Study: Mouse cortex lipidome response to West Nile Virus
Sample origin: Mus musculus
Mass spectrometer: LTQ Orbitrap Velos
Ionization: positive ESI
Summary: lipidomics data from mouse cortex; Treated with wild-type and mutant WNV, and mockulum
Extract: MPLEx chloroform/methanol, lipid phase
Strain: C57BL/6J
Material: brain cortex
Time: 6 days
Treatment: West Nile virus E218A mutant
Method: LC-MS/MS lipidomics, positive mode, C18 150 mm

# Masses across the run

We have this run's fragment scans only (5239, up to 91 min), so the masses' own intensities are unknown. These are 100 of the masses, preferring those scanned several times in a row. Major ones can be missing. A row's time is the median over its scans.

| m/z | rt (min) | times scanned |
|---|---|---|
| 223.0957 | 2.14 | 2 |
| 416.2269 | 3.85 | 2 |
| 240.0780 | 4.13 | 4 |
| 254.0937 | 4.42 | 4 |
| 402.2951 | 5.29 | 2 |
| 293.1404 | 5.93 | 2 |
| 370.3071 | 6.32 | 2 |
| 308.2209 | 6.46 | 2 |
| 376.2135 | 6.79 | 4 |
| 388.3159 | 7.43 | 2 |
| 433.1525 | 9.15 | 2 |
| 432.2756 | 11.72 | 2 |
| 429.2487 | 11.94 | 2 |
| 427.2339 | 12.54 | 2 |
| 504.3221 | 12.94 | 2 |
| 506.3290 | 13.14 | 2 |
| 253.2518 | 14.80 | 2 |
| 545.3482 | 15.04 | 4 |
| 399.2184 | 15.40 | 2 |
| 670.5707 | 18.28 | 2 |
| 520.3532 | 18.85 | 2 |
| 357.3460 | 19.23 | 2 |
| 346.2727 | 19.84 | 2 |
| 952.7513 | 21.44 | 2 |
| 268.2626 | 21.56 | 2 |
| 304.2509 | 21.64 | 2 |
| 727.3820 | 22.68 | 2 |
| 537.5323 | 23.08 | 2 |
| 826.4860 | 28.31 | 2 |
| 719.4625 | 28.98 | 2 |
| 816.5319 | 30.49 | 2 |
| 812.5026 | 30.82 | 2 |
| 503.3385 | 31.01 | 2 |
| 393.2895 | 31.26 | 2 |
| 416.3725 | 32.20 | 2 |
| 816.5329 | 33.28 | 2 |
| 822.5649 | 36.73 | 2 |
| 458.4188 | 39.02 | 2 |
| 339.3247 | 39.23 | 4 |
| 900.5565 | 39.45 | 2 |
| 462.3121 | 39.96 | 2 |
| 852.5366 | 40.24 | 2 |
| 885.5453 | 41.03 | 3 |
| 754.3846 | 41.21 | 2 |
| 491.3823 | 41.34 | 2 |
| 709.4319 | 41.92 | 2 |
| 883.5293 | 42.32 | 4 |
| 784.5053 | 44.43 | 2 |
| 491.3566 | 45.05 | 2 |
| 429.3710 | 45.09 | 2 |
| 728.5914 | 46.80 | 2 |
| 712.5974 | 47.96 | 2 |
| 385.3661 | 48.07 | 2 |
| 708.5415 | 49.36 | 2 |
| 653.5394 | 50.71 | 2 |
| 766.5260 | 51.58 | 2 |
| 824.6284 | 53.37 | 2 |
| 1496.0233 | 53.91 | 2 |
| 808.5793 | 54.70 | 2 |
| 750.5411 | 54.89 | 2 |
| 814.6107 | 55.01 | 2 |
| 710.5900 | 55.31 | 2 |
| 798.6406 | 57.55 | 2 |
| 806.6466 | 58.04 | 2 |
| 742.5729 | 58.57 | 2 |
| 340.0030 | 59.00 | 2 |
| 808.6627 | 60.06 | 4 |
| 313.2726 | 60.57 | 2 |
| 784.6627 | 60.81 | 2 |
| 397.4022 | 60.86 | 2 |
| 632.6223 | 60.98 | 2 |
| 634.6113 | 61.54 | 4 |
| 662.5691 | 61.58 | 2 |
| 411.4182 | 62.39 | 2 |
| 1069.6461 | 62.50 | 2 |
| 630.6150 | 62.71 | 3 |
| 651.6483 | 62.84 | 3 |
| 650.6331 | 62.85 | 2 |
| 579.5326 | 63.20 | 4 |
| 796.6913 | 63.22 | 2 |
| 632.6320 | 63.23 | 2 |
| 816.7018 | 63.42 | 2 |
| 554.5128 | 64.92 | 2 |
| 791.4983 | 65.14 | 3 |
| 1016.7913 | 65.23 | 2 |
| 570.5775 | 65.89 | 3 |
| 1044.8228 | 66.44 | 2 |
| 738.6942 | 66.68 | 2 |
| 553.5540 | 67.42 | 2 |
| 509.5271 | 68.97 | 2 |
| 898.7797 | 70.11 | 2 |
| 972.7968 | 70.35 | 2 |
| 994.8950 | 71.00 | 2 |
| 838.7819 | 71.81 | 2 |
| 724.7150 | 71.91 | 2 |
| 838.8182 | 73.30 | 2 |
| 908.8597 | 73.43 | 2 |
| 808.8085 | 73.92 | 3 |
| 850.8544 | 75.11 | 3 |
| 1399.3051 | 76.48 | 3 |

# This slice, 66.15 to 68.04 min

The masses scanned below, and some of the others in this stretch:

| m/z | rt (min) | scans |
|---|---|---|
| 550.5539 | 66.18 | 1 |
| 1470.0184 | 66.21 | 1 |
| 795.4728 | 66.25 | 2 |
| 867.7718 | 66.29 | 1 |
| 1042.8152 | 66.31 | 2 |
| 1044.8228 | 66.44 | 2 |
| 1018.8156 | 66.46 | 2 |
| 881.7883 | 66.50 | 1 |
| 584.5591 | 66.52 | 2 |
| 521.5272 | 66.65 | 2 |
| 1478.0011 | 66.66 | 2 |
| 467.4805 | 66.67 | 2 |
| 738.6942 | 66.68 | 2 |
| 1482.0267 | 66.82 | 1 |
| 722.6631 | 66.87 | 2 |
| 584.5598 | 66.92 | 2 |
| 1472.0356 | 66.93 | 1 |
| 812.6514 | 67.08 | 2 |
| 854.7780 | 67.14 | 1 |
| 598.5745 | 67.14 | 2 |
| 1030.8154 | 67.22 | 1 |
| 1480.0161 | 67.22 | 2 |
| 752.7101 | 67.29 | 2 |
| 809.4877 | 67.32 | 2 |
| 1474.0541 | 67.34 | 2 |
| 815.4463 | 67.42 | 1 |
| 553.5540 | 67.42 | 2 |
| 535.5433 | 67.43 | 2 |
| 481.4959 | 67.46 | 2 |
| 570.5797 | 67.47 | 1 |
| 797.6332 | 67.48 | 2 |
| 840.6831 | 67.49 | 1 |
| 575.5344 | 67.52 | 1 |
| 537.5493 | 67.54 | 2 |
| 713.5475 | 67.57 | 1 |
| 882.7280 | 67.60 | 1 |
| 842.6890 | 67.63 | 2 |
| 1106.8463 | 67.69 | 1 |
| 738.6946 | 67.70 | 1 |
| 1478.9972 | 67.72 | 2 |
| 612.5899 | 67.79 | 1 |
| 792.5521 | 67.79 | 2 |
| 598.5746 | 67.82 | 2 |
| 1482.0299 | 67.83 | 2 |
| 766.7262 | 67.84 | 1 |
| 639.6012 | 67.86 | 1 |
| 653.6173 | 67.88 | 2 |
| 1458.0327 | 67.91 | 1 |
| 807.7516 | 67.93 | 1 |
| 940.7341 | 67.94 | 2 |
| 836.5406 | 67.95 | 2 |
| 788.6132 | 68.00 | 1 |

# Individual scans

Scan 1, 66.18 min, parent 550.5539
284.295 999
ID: Ion formula C36H72NO2+; adduct and structure open.
Peak assignments:
  284.295 C18H38NO+

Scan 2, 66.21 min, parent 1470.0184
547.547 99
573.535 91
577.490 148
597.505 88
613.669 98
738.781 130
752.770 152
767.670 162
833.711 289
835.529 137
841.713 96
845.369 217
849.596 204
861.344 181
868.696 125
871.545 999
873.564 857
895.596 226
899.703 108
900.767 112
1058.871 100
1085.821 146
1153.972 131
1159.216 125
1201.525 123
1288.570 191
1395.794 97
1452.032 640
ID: Ion formula probably C81H148NO17P2+. The selected precursor is its M+1 isotope peak.

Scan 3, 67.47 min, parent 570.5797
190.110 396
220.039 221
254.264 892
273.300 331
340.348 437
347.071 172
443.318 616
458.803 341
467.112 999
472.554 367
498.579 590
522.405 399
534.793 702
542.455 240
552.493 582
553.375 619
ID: Ion formula probably C36H76NO3+. This scan alone may not settle the call.

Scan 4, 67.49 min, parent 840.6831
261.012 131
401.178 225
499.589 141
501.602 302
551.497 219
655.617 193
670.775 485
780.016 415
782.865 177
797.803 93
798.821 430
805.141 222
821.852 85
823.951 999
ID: Ion formula probably C49H95NO7P+. This scan alone may not settle the call.

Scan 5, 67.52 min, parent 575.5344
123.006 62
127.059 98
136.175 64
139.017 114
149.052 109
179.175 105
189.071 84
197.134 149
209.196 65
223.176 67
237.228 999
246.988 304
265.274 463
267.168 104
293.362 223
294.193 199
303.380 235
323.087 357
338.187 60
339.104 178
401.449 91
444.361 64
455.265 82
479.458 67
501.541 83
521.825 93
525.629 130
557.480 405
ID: Ion formula probably C36H72NaO3+. This ion alone may not settle the call.

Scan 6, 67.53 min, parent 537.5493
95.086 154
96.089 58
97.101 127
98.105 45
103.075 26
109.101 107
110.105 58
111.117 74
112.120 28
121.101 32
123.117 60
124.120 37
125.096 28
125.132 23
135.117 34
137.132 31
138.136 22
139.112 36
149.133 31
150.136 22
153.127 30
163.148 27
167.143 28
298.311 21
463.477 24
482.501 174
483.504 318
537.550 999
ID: By mass alone: 167.143 C11H19O+, 163.148 C12H19+, 153.127 C10H17O+, 149.133 C11H17+, 139.112 C9H15O+, 137.132 C10H17+, 135.117 C10H15+, 125.132 C9H17+, 125.096 C8H13O+, 123.117 C9H15+, 121.101 C9H13+, 111.117 C8H15+, 109.101 C8H13+, 103.075 C5H11O2+, 97.101 C7H13+, 95.086 C7H11+. Formula: undetermined. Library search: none.

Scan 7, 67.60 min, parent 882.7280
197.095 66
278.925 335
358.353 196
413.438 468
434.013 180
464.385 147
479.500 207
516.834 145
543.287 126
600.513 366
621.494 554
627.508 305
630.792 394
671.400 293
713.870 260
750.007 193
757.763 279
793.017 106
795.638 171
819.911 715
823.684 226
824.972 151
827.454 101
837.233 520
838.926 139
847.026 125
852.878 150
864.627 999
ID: Ion formula C59H96NO4+; adduct and structure open. This scan alone may not settle the call.

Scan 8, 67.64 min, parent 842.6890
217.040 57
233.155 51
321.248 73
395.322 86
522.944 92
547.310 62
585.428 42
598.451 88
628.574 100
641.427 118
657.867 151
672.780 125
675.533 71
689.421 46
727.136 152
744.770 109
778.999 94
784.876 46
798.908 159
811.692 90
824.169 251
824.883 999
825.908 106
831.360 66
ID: Ion formula probably C49H95NO7P+. The selected precursor is its M+2 isotope peak.

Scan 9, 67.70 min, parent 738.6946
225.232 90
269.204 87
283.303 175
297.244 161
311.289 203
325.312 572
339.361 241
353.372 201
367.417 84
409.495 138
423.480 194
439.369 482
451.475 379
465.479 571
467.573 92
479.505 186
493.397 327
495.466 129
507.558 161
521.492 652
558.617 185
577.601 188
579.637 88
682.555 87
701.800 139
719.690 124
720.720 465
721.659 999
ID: Ion formula probably C46H92NO5+.

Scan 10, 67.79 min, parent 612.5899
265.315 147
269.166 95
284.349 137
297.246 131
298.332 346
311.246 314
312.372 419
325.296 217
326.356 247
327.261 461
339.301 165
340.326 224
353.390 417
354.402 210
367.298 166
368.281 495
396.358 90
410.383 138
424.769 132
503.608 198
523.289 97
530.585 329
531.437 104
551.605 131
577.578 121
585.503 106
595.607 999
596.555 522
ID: Ion formula probably C38H78NO4+. Some main peaks are unassigned, so the spectrum may be mixed.

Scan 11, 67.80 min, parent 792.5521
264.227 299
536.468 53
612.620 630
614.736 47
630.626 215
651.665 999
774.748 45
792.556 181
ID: Ion formula C45H79NO8P+; adduct and structure open. This scan alone may not settle the call. Some main peaks are unassigned, so the spectrum may be mixed.

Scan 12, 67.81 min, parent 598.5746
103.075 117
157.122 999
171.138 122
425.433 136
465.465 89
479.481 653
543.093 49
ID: Ion formula probably C37H76NO4+.
Peak assignments:
  479.481 C32H63O2+ (loss of C5H13NO2)
  465.465 C31H61O2+ (loss of C6H15NO2)
  425.433 C28H57O2+ (loss of C9H19NO2)
  171.138 C10H19O2+
  157.122 C9H17O2+
  103.075 C5H11O2+

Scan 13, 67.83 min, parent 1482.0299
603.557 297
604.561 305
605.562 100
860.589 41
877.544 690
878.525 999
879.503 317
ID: Ion formula probably C81H150NaO17P2+. The selected precursor is its M+2 isotope peak.

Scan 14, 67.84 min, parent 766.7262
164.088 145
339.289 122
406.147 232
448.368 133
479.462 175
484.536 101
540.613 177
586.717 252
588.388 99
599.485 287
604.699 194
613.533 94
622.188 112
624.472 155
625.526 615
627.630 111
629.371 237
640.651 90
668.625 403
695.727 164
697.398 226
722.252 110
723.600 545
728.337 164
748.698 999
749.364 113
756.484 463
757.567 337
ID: Ion formula probably C48H96NO5+.

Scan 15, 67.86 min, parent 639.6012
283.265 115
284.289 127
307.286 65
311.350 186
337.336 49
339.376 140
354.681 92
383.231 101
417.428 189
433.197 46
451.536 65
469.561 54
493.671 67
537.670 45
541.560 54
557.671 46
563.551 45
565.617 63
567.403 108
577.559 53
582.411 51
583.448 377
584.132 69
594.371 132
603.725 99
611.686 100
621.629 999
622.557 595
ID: Ion formula probably C39H79N2O4+. This ion alone may not settle the call.

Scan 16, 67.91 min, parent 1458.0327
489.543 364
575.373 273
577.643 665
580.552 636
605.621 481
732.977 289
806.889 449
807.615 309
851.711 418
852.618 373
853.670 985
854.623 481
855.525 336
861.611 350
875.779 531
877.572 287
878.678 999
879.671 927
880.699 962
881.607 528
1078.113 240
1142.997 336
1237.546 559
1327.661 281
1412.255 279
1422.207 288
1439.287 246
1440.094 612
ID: Ion formula probably C81H151O17P2+. This ion alone may not settle the call. Some main peaks are unassigned, so the spectrum may be mixed.

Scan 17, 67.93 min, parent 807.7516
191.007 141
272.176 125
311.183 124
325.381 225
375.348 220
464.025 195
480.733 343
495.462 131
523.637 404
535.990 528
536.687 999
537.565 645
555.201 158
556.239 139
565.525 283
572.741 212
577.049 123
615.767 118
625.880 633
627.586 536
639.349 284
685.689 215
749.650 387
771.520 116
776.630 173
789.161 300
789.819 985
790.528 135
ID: Ion formula probably C50H99N2O5+. This ion alone may not settle the call.

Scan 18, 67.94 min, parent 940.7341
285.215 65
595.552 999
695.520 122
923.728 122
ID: Ion formula probably C61H98NO6+.

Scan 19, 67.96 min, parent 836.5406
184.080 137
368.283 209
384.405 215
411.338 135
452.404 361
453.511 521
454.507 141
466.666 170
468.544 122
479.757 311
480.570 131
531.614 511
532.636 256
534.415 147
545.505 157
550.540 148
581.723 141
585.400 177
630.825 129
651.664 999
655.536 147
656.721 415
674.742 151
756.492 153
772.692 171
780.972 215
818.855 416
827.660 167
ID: Ion formula C46H79NO10P+; adduct and structure open. This scan alone may not settle the call.

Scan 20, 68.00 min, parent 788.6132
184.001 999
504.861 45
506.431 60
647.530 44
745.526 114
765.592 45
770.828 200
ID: A weak lead: PC 36:1, C44H86NO8P, [M+H]+.
Peak assignments:
  506.431 C28H61NO4P+
  184.001 C3H7NO6P+

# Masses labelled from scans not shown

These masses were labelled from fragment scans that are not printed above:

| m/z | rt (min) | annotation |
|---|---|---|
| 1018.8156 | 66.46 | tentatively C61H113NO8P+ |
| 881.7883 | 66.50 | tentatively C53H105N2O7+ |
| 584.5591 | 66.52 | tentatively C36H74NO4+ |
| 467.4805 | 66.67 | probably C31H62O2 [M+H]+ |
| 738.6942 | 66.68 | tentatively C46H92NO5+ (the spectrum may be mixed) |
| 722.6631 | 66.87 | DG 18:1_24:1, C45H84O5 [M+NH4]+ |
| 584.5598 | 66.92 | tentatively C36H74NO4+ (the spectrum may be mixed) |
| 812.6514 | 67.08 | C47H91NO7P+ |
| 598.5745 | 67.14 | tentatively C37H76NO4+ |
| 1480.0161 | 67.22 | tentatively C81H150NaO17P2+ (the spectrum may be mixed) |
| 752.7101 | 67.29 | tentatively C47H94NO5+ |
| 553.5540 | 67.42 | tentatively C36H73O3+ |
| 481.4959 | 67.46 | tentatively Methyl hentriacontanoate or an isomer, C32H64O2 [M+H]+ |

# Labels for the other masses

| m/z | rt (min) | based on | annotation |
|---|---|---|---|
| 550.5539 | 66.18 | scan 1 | C36H72NO2+ |
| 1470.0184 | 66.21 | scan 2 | perhaps an isotope peak of C81H148NO17P2+ |
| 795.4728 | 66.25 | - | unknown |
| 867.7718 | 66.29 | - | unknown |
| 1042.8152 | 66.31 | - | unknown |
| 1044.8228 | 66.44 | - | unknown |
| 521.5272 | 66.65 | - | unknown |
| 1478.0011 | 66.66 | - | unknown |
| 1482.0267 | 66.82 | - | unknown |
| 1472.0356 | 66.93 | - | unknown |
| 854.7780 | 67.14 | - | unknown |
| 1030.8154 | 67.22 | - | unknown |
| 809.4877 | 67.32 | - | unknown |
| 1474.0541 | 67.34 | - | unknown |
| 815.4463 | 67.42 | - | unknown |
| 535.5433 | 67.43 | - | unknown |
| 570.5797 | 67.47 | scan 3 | tentatively C36H76NO3+ |
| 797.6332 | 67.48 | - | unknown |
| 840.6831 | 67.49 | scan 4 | tentatively C49H95NO7P+ |
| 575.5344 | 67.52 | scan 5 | tentatively C36H72NaO3+ |
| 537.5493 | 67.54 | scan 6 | unknown |
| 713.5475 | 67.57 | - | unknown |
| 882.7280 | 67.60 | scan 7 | probably C59H96NO4+ |
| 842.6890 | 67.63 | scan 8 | perhaps an isotope peak of C49H95NO7P+ |
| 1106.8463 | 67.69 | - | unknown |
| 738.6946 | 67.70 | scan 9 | tentatively C46H92NO5+ |
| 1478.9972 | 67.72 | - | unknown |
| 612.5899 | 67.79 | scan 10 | tentatively C38H78NO4+ (the spectrum may be mixed) |
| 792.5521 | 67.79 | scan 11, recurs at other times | probably C45H79NO8P+ (the spectrum may be mixed) (perhaps background, or a peak's tail) |
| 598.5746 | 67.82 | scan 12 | tentatively C37H76NO4+ |
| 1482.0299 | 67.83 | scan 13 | perhaps an isotope peak of C81H150NaO17P2+ |
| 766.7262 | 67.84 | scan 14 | tentatively C48H96NO5+ |
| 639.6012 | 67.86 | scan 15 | tentatively C39H79N2O4+ |
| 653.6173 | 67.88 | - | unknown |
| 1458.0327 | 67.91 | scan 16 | tentatively C81H151O17P2+ (the spectrum may be mixed) |
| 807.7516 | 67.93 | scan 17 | tentatively C50H99N2O5+ |
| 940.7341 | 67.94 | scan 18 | tentatively C61H98NO6+ |
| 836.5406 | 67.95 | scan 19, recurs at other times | probably C46H79NO10P+ (perhaps background, or a peak's tail) |
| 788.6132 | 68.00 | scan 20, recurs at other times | tentatively PC 36:1, C44H86NO8P [M+H]+ (perhaps background, or a peak's tail) |